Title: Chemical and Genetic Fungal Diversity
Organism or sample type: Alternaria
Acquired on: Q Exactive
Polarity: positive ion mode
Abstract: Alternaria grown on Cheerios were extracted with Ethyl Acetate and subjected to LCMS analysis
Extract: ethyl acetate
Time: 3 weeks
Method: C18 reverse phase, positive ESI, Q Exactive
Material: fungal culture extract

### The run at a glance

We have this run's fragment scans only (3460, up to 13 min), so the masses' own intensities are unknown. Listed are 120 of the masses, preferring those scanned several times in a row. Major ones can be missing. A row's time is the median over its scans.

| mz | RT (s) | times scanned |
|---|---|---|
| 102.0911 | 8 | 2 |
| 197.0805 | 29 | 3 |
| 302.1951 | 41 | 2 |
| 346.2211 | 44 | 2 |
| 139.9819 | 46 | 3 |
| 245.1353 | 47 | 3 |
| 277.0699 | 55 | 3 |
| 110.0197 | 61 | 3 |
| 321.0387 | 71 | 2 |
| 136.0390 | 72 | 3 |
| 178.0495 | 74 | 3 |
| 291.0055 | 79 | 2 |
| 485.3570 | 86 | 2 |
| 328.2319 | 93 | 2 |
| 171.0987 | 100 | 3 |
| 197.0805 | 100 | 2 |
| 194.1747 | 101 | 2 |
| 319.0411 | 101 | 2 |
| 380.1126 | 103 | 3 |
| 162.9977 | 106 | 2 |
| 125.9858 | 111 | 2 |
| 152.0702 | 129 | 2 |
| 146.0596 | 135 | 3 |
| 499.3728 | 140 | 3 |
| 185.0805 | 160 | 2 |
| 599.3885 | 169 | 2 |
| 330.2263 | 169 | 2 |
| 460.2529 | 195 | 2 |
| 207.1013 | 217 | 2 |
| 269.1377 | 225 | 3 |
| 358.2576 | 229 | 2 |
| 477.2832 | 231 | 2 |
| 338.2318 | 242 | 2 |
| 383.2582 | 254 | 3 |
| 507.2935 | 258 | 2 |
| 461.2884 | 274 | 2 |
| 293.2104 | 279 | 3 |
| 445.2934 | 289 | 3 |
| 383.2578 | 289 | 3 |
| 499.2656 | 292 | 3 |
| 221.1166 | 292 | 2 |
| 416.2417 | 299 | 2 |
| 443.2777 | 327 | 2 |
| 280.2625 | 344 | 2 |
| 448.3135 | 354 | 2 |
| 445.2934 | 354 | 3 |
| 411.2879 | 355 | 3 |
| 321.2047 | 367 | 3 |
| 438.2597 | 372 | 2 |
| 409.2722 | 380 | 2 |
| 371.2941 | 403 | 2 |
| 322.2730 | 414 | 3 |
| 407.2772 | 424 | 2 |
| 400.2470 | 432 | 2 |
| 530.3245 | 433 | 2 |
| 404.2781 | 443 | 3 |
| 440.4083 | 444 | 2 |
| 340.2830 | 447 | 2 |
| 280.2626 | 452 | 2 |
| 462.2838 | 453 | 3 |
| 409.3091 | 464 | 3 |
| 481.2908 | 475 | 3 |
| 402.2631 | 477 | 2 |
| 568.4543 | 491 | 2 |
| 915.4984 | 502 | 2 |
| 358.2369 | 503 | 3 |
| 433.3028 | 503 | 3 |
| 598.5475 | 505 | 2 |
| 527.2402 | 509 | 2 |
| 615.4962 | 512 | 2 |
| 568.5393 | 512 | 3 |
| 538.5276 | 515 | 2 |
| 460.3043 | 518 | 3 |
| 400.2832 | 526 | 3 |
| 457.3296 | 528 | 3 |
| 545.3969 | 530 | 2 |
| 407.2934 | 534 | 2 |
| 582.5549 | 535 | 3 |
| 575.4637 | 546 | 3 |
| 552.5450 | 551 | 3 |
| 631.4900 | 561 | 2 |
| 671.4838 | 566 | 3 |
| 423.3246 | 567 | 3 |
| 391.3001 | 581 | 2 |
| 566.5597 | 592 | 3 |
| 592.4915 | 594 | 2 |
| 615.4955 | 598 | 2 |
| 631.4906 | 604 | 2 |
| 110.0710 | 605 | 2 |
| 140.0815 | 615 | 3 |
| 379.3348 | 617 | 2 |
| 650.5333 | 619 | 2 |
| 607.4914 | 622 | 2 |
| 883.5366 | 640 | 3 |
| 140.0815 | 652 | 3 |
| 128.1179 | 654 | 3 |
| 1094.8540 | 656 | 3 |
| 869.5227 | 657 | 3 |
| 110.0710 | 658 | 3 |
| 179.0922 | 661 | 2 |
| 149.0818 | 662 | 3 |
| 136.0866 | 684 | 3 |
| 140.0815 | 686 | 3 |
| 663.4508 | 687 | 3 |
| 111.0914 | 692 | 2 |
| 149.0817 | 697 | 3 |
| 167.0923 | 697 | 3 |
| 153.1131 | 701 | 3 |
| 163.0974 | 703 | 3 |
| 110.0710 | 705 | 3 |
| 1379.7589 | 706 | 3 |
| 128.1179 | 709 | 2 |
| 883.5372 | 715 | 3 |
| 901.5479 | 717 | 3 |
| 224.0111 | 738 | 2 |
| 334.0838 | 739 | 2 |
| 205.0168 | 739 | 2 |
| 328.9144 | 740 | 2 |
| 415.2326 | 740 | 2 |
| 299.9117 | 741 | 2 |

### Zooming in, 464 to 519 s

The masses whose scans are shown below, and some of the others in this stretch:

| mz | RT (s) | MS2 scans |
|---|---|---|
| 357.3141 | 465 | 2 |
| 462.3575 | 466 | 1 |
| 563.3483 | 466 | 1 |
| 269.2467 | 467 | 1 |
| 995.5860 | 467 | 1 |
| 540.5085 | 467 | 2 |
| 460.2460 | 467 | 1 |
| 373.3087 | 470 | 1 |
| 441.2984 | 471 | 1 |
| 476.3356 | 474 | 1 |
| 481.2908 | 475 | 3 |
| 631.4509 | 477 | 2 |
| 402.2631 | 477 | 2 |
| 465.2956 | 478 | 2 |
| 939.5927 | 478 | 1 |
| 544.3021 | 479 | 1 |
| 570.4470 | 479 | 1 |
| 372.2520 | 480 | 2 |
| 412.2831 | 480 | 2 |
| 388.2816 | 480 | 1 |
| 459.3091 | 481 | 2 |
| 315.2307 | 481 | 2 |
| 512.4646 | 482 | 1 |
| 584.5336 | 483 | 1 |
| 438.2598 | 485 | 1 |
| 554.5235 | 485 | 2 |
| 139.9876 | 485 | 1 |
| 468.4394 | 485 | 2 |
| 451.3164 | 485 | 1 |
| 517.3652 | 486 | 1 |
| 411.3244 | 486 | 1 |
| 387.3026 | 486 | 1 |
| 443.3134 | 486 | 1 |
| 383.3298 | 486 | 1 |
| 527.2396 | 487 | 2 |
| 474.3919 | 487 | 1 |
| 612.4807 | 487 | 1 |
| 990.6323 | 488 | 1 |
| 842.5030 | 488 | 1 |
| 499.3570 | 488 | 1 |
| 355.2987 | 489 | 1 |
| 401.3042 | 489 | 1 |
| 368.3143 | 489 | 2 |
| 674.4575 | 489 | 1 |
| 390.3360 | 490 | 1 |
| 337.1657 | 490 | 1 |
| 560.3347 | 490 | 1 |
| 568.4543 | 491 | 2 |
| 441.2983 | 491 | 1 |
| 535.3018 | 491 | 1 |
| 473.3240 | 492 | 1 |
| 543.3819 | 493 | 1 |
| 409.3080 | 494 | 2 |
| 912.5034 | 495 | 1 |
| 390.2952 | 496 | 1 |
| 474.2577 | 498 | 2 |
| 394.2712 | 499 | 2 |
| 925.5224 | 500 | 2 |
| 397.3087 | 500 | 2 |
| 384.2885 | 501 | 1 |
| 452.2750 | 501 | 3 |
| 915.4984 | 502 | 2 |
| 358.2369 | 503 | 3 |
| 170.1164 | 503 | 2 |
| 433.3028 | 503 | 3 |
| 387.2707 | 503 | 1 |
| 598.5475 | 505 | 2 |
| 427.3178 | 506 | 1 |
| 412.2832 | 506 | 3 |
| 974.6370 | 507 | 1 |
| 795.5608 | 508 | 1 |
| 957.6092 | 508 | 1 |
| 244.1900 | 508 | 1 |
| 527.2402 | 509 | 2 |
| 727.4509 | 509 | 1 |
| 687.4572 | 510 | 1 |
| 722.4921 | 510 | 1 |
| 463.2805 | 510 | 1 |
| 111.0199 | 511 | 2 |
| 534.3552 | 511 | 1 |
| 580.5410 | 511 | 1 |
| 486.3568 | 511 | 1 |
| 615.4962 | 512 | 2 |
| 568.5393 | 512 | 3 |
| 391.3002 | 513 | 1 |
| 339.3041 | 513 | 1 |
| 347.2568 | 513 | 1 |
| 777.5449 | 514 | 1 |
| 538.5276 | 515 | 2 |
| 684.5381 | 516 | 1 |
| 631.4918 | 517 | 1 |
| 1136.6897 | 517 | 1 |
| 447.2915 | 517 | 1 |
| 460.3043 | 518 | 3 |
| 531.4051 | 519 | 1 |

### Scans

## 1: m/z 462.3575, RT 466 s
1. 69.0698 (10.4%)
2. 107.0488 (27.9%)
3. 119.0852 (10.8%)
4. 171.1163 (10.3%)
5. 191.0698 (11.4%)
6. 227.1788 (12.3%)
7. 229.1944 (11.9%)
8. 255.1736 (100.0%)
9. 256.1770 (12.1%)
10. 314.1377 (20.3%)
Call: Tentative composition C28H48NO4+. A better scan would help confirm this. Much of the strong signal is not assigned to this ion.

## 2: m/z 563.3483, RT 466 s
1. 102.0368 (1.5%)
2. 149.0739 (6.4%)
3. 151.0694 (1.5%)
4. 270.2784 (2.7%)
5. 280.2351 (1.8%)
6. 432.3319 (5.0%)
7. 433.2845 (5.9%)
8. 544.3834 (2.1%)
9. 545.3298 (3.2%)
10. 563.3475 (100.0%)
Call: Likely formula C29H52N2O5S ([M+Na]+, ion C29H52N2NaO5S+).
Chance of each structure for C29H52N2O5S [M+Na]+:
  CCCCCC=CCC=CCCCCCCCC(=O)SCCNC(=O)CCNC(=O)C(O)C(C)(C)CO (in silico): 22%
  none of these: 78%
Peaks:
  m/z 563.3475 C29H52N2NaO5S+ (precursor)
  m/z 433.2845 C23H42N2NaO2S+
  m/z 270.2784 C17H36NO+
  m/z 149.0739 C5H13N2OS+
  m/z 102.0368 C4H8NS+

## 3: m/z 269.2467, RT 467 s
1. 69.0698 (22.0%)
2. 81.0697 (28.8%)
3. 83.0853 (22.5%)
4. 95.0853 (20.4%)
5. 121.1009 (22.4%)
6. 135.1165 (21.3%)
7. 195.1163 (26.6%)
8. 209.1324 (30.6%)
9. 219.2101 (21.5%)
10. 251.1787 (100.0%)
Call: Tentative composition C17H33O2+.

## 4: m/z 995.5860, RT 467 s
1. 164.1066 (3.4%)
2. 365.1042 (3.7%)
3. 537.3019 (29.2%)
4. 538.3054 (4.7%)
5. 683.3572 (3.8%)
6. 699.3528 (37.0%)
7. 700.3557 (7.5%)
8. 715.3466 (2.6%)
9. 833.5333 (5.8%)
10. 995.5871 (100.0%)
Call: Precursor loses C6H10O5 to 833.5333. Low-mass fragments fit 164.1066 C10H14NO+. No confident formula. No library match.

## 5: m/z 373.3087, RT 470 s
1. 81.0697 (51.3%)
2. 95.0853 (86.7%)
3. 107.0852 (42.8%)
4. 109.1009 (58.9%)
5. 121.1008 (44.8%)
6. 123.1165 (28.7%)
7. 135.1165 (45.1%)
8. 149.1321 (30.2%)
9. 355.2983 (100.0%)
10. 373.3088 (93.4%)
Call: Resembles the [M+H-2H2O]+ spectrum of Protopanaxatriol (CC(C)=CCCC(C)(O)C1CCC2(C)C1C(O)CC1C3(C)CCC(O)C(C)(C)C3C(O)CC12C, m/z 441.3727); the precursor differs by -C5H8. That gives C25H41O2+. The formula is firmer than the structure.
Peaks:
  m/z 373.3088 C25H41O2+ (precursor)
  m/z 355.2983 C25H39O+
  m/z 149.1321 C11H17+
  m/z 135.1165 C10H15+
  m/z 123.1165 C9H15+
  m/z 109.1009 C8H13+
  m/z 107.0852 C8H11+
  m/z 95.0853 C7H11+
  m/z 81.0697 C6H9+

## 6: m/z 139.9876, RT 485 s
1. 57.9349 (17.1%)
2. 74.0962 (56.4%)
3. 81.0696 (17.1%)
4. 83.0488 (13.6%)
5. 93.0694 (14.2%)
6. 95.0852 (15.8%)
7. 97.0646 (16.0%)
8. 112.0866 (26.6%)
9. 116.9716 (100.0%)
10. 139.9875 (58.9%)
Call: Likely inorganic or metal-containing ion. A better scan would help confirm this.

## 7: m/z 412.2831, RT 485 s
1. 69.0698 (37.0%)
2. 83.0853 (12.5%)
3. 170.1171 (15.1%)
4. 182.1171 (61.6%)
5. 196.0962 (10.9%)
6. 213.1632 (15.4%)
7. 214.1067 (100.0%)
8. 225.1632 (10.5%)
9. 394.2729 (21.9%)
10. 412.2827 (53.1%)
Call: The ion is C26H38NO3+. Class: Prenol lipids.
Peaks:
  m/z 412.2827 C26H38NO3+ (precursor)
  m/z 394.2729 C26H36NO2+
  m/z 225.1632 C17H21+
  m/z 213.1632 C16H21+
  m/z 196.0962 C10H14NO3+
  m/z 182.1171 C10H16NO2+
  m/z 170.1171 C9H16NO2+
  m/z 83.0853 C6H11+
  m/z 69.0698 C5H9+

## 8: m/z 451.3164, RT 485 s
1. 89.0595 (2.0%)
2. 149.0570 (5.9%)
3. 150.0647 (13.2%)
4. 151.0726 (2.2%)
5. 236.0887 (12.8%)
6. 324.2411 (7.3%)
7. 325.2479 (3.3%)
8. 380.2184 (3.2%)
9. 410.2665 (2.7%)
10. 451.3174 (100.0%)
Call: Likely formula C28H44O3 ([M+Na]+, ion C28H44NaO3+). A better scan would help confirm this.
Peaks:
  m/z 451.3174 C28H44NaO3+ (precursor)
  m/z 324.2411 C21H33NaO+•
  m/z 151.0726 C7H12NaO2+
  m/z 149.0570 C7H10NaO2+

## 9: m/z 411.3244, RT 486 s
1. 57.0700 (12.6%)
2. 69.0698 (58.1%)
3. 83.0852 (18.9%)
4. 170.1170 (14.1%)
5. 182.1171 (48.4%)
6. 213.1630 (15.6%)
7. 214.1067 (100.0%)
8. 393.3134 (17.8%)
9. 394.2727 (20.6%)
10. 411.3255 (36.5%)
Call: The ion is C28H43O2+. A better scan would help confirm this.

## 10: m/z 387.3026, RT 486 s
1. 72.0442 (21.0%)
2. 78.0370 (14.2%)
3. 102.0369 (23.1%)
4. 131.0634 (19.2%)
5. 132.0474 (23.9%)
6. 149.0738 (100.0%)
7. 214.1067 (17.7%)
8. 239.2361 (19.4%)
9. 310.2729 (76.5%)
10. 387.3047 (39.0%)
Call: Likely formula C21H42N2O2S ([M+H]+, ion C21H43N2O2S+).
Chance of each structure for C21H42N2O2S [M+H]+:
  CCCCCCCCCCCCCCCC(=O)NCCC(=O)NCCS (in silico): 14%
  none of these: 86%
Peaks:
  m/z 387.3047 C21H43N2O2S+ (precursor)
  m/z 310.2729 C19H36NO2+
  m/z 239.2361 C16H31O+
  m/z 149.0738 C5H13N2OS+
  m/z 132.0474 C5H10NOS+
  m/z 131.0634 C5H11N2S+
  m/z 102.0369 C4H8NS+
  m/z 78.0370 C2H8NS+
  m/z 72.0442 C3H6NO+

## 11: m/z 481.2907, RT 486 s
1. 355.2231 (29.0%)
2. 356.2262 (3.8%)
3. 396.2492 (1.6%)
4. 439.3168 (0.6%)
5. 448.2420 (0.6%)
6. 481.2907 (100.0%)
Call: Likely formula C28H42O5 ([M+Na]+, ion C28H42NaO5+).
Peaks:
  m/z 481.2907 C28H42NaO5+ (precursor)
  m/z 355.2231 C21H32NaO3+

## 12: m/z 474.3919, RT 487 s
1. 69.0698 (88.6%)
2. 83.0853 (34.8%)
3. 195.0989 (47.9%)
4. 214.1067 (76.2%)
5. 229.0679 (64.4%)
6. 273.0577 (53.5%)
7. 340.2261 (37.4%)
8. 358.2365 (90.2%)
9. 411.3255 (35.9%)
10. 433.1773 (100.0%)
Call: Tentative composition C30H52NO3+. A better scan would help confirm this.

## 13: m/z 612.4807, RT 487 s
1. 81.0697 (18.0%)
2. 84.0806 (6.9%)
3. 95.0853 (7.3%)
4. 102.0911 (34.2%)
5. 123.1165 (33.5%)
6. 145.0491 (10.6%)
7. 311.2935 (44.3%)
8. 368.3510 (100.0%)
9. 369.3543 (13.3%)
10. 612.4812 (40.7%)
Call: Tentative composition C35H66NO7+.
Chance of each structure for C35H65NO7 [M+H]+:
  CCCCCCCCCCCCCCCCCC(=O)OCCN1C(C)(C)CC(OC(=O)CCC(=O)OCCO)CC1(C)C (in silico): 20%
  none of these: 80%
Peaks:
  m/z 612.4812 C35H66NO7+ (precursor)
  m/z 368.3510 C23H46NO2+
  m/z 311.2935 C20H39O2+
  m/z 145.0491 C6H9O4+
  m/z 123.1165 C9H15+
  m/z 102.0911 C5H12NO+
  m/z 95.0853 C7H11+
  m/z 84.0806 C5H10N+
  m/z 81.0697 C6H9+

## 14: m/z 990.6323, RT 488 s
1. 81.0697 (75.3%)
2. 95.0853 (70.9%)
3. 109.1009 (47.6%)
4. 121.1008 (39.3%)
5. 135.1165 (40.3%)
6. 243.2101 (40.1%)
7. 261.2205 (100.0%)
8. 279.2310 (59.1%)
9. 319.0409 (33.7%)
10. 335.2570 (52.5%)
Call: Low-mass fragments fit 135.1165 C10H15+, 109.1009 C8H13+, 95.0853 C7H11+, 81.0697 C6H9+. No confident formula. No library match.

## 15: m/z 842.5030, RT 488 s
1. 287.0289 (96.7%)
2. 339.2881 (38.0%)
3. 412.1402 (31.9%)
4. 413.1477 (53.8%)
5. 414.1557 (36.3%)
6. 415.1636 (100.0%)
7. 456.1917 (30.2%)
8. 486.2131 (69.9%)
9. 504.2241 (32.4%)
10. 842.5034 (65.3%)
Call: No confident formula. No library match.

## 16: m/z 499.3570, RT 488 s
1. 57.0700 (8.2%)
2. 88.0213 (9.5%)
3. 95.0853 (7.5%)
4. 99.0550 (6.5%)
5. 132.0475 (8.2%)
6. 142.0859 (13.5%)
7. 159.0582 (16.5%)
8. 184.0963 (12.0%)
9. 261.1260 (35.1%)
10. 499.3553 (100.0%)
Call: Tentative composition C27H51N2O4S+.
Peaks:
  m/z 499.3553 C27H51N2O4S+ (precursor)
  m/z 184.0963 C9H14NO3+
  m/z 159.0582 C6H11N2OS+
  m/z 142.0859 C7H12NO2+
  m/z 132.0475 C5H10NOS+
  m/z 99.0550 C4H7N2O+
  m/z 95.0853 C7H11+
  m/z 88.0213 C3H6NS+
  m/z 57.0700 C4H9+

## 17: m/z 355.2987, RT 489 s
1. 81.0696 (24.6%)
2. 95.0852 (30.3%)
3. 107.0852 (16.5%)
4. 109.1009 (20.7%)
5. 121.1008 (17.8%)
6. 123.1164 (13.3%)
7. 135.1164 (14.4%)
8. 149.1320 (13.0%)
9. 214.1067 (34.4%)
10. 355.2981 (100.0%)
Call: The ion is C25H39O+. A better scan would help confirm this.
Peaks:
  m/z 355.2981 C25H39O+ (precursor)
  m/z 149.1320 C11H17+
  m/z 135.1164 C10H15+
  m/z 123.1164 C9H15+
  m/z 109.1009 C8H13+
  m/z 107.0852 C8H11+
  m/z 95.0852 C7H11+
  m/z 81.0696 C6H9+

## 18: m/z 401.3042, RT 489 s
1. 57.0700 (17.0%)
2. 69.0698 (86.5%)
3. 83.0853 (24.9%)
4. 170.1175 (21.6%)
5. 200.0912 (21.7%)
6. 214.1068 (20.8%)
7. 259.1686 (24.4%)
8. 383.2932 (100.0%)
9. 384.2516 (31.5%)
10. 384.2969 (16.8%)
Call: Likely formula C26H40O3 ([M+H]+, ion C26H41O3+).
Peaks:
  m/z 383.2932 C26H39O2+
  m/z 259.1686 C17H23O2+
  m/z 83.0853 C6H11+
  m/z 69.0698 C5H9+
  m/z 57.0700 C4H9+

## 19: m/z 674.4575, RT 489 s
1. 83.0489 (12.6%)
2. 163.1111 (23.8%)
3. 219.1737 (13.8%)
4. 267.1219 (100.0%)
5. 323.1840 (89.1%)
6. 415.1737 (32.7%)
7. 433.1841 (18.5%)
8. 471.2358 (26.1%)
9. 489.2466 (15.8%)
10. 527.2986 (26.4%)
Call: [M+NH4]+ of C39H60O8, probably CC(C)(C)c1cc(CCC(=O)OCC(CO)(CO)COC(=O)CCc2cc(C(C)(C)C)c(O)c(C(C)(C)C)c2)cc(C(C)(C)C)c1O. Class: Benzene and substituted derivatives.
Chance of each structure for C39H60O8 [M+NH4]+:
  CC(C)(C)c1cc(CCC(=O)OCC(CO)(CO)COC(=O)CCc2cc(C(C)(C)C)c(O)c(C(C)(C)C)c2)cc(C(C)(C)C)c1O: 76%
  none of these: 24%
Peaks:
  m/z 489.2466 C27H37O8+
  m/z 433.1841 C23H29O8+
  m/z 323.1840 C18H27O5+
  m/z 267.1219 C14H19O5+
  m/z 219.1737 C15H23O+ from *Cc1cc(C(C)(C)C)c(O)c(C(C)(C)C)c1
  m/z 163.1111 C11H15O+
  m/z 83.0489 C5H7O+

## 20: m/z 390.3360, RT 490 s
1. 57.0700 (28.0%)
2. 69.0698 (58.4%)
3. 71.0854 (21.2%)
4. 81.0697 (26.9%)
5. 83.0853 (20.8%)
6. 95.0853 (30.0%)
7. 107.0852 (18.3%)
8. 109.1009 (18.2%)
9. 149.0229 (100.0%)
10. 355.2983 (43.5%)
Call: Likely formula C25H40O2 ([M+NH4]+, ion C25H44NO2+).
Peaks:
  m/z 355.2983 C25H39O+
  m/z 109.1009 C8H13+
  m/z 107.0852 C8H11+
  m/z 95.0853 C7H11+
  m/z 83.0853 C6H11+
  m/z 81.0697 C6H9+
  m/z 71.0854 C5H11+
  m/z 69.0698 C5H9+
  m/z 57.0700 C4H9+

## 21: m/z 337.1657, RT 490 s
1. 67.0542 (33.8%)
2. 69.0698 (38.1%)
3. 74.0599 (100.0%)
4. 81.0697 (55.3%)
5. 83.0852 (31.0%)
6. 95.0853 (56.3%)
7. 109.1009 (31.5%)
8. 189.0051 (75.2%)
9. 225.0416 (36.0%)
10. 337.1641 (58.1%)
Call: Low-mass fragments fit 109.1009 C8H13+, 95.0853 C7H11+, 83.0852 C6H11+, 81.0697 C6H9+, 74.0599 C3H8NO+, 69.0698 C5H9+, 67.0542 C5H7+. No confident formula. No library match.

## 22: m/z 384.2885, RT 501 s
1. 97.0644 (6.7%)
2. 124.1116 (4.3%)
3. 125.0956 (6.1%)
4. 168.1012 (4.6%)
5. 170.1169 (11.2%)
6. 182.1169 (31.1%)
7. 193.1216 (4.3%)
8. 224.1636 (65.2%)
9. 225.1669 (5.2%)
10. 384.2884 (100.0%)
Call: Formula only (level 4): ion C25H38NO2+; adduct uncertain.
Peaks:
  m/z 384.2884 C25H38NO2+ (precursor)
  m/z 224.1636 C13H22NO2+
  m/z 193.1216 C12H17O2+
  m/z 182.1169 C10H16NO2+
  m/z 170.1169 C9H16NO2+
  m/z 168.1012 C9H14NO2+
  m/z 125.0956 C8H13O+
  m/z 124.1116 C8H14N+
  m/z 97.0644 C6H9O+

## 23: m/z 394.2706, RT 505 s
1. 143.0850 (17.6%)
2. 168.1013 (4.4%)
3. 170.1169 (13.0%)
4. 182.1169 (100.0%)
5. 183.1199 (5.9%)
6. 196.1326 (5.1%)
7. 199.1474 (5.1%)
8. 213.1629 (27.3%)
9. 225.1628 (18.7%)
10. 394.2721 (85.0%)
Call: Tentative composition C26H36NO2+.
Peaks:
  m/z 394.2721 C26H36NO2+ (precursor)
  m/z 225.1628 C17H21+
  m/z 213.1629 C16H21+
  m/z 199.1474 C15H19+
  m/z 196.1326 C11H18NO2+
  m/z 182.1169 C10H16NO2+
  m/z 170.1169 C9H16NO2+
  m/z 168.1013 C9H14NO2+
  m/z 143.0850 C11H11+

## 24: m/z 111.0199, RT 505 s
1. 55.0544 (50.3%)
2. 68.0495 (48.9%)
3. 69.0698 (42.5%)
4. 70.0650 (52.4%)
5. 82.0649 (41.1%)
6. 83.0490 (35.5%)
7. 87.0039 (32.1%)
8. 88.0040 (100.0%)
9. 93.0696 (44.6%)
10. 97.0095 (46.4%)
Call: No confident formula. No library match.

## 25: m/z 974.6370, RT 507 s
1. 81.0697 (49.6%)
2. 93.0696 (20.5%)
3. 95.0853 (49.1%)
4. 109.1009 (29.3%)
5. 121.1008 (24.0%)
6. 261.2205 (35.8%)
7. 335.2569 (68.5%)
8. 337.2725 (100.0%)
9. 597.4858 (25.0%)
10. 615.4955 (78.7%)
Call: Low-mass fragments fit 109.1009 C8H13+, 95.0853 C7H11+, 93.0696 C7H9+, 81.0697 C6H9+. No confident formula. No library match.

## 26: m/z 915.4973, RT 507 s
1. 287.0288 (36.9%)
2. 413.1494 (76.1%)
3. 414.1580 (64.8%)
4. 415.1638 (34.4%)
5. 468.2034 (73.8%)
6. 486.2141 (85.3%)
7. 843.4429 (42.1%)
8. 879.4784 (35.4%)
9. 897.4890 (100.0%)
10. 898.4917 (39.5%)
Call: Precursor loses H2O to 897.4890, 2 H2O to 879.4784. No confident formula. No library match.

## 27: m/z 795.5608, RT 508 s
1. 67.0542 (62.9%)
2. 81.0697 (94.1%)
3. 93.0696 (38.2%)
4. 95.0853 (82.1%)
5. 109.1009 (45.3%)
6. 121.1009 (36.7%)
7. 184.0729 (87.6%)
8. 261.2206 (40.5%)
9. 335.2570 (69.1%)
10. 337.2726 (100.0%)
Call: Low-mass fragments fit 109.1009 C8H13+, 95.0853 C7H11+, 93.0696 C7H9+, 81.0697 C6H9+, 67.0542 C5H7+. No confident formula. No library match.

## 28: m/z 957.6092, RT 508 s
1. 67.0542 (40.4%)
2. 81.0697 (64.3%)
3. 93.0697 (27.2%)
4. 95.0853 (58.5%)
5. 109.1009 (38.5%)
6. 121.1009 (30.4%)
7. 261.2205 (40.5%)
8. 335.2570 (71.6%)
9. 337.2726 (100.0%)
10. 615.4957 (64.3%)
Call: Low-mass fragments fit 109.1009 C8H13+, 95.0853 C7H11+, 93.0697 C7H9+, 81.0697 C6H9+, 67.0542 C5H7+. No confident formula. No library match.

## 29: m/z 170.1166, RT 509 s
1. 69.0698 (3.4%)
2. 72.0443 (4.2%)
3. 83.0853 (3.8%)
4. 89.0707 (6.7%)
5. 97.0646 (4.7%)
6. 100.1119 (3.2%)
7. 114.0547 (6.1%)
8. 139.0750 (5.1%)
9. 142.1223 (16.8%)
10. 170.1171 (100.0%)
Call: Likely formula C9H15NO2 ([M+H]+, ion C9H16NO2+).
Peaks:
  m/z 170.1171 C9H16NO2+ (precursor)
  m/z 142.1223 C8H16NO+
  m/z 139.0750 C8H11O2+
  m/z 114.0547 C5H8NO2+
  m/z 100.1119 C6H14N+
  m/z 97.0646 C6H9O+
  m/z 83.0853 C6H11+
  m/z 72.0443 C3H6NO+
  m/z 69.0698 C5H9+

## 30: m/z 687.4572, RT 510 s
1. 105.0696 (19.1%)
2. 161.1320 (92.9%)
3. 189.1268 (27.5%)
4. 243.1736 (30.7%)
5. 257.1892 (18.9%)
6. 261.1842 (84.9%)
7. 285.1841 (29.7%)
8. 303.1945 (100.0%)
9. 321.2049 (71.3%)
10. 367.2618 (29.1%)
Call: Tentative composition C42H64NaO6+. This ion alone may not settle the call.
Peaks:
  m/z 367.2618 C25H35O2+
  m/z 321.2049 C19H29O4+
  m/z 303.1945 C19H27O3+
  m/z 285.1841 C19H25O2+
  m/z 261.1842 C17H25O2+
  m/z 257.1892 C18H25O+
  m/z 243.1736 C17H23O+
  m/z 189.1268 C13H17O+
  m/z 161.1320 C12H17+
  m/z 105.0696 C8H9+

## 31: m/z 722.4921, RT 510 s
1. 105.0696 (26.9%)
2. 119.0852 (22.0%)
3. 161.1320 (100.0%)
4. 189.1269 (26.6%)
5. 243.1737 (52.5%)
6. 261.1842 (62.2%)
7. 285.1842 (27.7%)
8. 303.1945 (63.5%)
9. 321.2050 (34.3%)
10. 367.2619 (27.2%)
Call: Low-mass fragments fit 161.1320 C12H17+, 119.0852 C9H11+, 105.0696 C8H9+. Formula candidates: C37H73NO10P+, score 0.23. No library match.

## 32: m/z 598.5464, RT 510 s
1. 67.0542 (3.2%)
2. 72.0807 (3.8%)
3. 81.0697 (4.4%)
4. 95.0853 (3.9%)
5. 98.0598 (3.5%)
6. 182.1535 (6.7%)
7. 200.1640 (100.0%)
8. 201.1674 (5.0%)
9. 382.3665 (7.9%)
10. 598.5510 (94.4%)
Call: Tentative composition C35H72N3O4+.
Peaks:
  m/z 598.5510 C35H72N3O4+ (precursor)
  m/z 382.3665 C24H48NO2+
  m/z 200.1640 C11H22NO2+
  m/z 182.1535 C11H20NO+
  m/z 81.0697 C6H9+

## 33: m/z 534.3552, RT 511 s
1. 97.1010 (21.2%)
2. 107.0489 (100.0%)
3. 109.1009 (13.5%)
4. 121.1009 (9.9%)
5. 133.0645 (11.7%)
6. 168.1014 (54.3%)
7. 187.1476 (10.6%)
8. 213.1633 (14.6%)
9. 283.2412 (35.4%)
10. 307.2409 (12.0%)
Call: Formula candidates: C34H48NO4+, score 0.68; C27H53NO7P+, score 0.31. If C34H48NO4+: fragment formulas: 307.2409 C23H31+, 283.2412 C21H31+, 213.1633 C16H21+, 187.1476 C14H19+, 168.1014 C9H14NO2+, 133.0645 C9H9O+, 109.1009 C8H13+, 107.0489 C7H7O+, 97.1010 C7H13+. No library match.

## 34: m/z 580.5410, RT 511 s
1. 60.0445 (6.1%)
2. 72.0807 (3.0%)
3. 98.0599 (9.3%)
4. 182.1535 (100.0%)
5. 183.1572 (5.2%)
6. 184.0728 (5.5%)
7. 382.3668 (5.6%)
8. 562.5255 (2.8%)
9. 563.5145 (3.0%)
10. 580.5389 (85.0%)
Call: Low-mass fragments fit 98.0599 C5H8NO+, 60.0445 C2H6NO+. Formula candidates: C35H70N3O3+, score 0.26. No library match.

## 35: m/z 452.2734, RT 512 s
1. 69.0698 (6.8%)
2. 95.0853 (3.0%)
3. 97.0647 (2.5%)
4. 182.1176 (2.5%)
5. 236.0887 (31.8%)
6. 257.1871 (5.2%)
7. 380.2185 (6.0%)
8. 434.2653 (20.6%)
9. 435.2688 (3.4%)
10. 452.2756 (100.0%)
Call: Tentative composition C26H39NNaO4+. The call may need more than this one scan.
Peaks:
  m/z 452.2756 C26H39NNaO4+ (precursor)
  m/z 434.2653 C26H37NNaO3+
  m/z 380.2185 C22H31NNaO3+
  m/z 257.1871 C16H26NaO+
  m/z 236.0887 C10H15NNaO4+
  m/z 182.1176 C10H16NO2+
  m/z 97.0647 C6H9O+
  m/z 95.0853 C7H11+
  m/z 69.0698 C5H9+

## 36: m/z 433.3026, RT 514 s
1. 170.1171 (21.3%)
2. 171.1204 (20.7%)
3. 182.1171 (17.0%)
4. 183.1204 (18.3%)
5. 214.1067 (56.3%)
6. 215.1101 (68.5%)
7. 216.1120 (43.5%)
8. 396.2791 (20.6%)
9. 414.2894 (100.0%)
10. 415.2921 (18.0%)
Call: Low-mass fragments fit 170.1171 C9H16NO2+. No confident formula. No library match.

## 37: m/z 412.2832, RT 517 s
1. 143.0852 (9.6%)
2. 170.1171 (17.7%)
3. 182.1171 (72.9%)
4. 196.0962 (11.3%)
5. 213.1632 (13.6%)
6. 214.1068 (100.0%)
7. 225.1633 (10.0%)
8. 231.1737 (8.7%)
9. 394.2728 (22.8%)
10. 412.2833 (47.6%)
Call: The ion is C26H38NO3+. Class: Prenol lipids.
Peaks:
  m/z 412.2833 C26H38NO3+ (precursor)
  m/z 394.2728 C26H36NO2+
  m/z 231.1737 C16H23O+
  m/z 225.1633 C17H21+
  m/z 213.1632 C16H21+
  m/z 196.0962 C10H14NO3+
  m/z 182.1171 C10H16NO2+
  m/z 170.1171 C9H16NO2+
  m/z 143.0852 C11H11+

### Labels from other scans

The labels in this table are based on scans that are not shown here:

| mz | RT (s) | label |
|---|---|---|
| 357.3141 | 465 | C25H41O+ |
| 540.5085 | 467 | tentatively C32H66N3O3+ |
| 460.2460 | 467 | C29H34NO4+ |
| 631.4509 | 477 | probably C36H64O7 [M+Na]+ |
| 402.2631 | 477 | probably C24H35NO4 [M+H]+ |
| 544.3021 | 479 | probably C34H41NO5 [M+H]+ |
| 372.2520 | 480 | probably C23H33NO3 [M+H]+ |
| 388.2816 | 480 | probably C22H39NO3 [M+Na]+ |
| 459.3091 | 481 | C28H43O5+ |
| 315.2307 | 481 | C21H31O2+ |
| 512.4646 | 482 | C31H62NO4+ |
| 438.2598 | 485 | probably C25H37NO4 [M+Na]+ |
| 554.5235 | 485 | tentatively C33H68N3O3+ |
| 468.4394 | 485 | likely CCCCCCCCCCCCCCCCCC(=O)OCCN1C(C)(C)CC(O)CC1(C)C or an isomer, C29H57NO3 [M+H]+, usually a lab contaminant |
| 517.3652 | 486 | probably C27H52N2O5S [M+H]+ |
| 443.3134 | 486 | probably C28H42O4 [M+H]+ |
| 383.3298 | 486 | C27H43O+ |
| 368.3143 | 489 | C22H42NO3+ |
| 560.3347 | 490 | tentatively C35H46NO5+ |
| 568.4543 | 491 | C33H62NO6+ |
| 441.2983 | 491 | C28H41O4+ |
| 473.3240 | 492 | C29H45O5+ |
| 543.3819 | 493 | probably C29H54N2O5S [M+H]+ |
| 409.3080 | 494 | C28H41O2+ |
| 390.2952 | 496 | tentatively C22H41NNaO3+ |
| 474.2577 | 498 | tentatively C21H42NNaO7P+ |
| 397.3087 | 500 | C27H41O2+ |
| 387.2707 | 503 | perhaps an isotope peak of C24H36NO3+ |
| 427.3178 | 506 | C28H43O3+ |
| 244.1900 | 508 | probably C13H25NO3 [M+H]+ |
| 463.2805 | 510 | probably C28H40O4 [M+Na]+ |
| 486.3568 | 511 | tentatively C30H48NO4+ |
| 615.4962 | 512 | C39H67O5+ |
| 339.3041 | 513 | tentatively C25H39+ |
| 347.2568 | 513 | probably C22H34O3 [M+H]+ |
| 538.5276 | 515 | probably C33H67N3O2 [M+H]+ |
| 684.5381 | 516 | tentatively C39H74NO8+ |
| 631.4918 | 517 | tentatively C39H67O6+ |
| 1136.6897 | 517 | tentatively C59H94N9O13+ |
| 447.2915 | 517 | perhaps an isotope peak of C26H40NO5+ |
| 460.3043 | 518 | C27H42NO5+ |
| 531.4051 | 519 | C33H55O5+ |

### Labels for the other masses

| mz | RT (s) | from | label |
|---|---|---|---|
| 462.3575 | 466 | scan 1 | tentatively C28H48NO4+ (the spectrum may be mixed) |
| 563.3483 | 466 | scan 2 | probably C29H52N2O5S [M+Na]+ |
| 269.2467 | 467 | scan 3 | tentatively C17H33O2+ |
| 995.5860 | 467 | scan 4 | unknown |
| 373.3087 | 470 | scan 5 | C25H41O2+ |
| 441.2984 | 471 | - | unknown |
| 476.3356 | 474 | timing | probably [M+NH4]+ of the molecule that gives 481.2908 (C28H42O5) |
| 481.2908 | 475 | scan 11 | probably C28H42O5 [M+Na]+ |
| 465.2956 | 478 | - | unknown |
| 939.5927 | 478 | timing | probably [2M+Na]+ of the molecule that gives 481.2908 (C28H42O5) |
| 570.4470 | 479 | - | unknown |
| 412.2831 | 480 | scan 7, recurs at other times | C26H38NO3+ (perhaps background, or a peak's tail) |
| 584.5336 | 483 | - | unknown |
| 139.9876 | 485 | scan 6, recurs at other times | probably an inorganic or metal-containing ion (perhaps background, or a peak's tail) |
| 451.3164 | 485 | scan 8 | probably C28H44O3 [M+Na]+ |
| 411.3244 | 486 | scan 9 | probably C28H43O2+ |
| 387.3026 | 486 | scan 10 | probably C21H42N2O2S [M+H]+ |
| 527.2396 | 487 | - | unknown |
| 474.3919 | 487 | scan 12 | tentatively C30H52NO3+ |
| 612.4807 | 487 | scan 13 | tentatively C35H66NO7+ |
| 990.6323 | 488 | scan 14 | unknown |
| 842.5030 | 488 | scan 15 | unknown |
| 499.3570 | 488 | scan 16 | tentatively C27H51N2O4S+ |
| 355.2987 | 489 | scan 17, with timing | probably [M+H-H2O]+ of the molecule that gives 390.3360 (C25H40O2) |
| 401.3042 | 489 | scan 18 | probably C26H40O3 [M+H]+ |
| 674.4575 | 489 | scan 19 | likely CC(C)(C)c1cc(CCC(=O)OCC(CO)(CO)COC(=O)CCc2cc(C(C)(C)C)c(O)c(C(C)(C)C)c2)cc(C(C)(C)C)c1O, C39H60O8 [M+NH4]+, usually a lab contaminant |
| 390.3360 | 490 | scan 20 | probably C25H40O2 [M+NH4]+ |
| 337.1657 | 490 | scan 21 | unknown |
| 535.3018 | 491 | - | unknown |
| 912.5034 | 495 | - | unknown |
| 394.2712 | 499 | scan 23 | tentatively C26H36NO2+ |
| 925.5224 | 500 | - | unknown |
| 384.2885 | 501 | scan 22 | C25H38NO2+ |
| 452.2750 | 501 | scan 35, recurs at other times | tentatively C26H39NNaO4+ (perhaps background, or a peak's tail) |
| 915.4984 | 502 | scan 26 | unknown |
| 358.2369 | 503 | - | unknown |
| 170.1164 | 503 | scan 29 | probably C9H15NO2 [M+H]+ |
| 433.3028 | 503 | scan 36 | unknown |
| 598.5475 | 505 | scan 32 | tentatively C35H72N3O4+ |
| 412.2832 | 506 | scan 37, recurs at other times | C26H38NO3+ (perhaps background, or a peak's tail) |
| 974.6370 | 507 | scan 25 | unknown |
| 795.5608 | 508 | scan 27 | unknown |
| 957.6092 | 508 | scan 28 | unknown |
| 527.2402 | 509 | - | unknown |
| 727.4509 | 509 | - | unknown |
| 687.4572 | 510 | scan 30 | tentatively C42H64NaO6+ |
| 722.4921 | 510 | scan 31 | unknown |
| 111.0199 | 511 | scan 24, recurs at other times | unknown (perhaps background, or a peak's tail) |
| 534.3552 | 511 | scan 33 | unknown |
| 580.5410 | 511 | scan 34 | unknown |
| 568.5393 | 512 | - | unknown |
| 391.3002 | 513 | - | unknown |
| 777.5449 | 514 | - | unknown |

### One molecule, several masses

- At 475 s, 3 masses probably come from one molecule, C28H42O5: 481.2908 [M+Na]+, 476.3356 [M+NH4]+ and 939.5927 [2M+Na]+.
- At 490 s, 2 masses probably come from one molecule, C25H40O2: 390.3360 [M+NH4]+ and 355.2987 [M+H-H2O]+.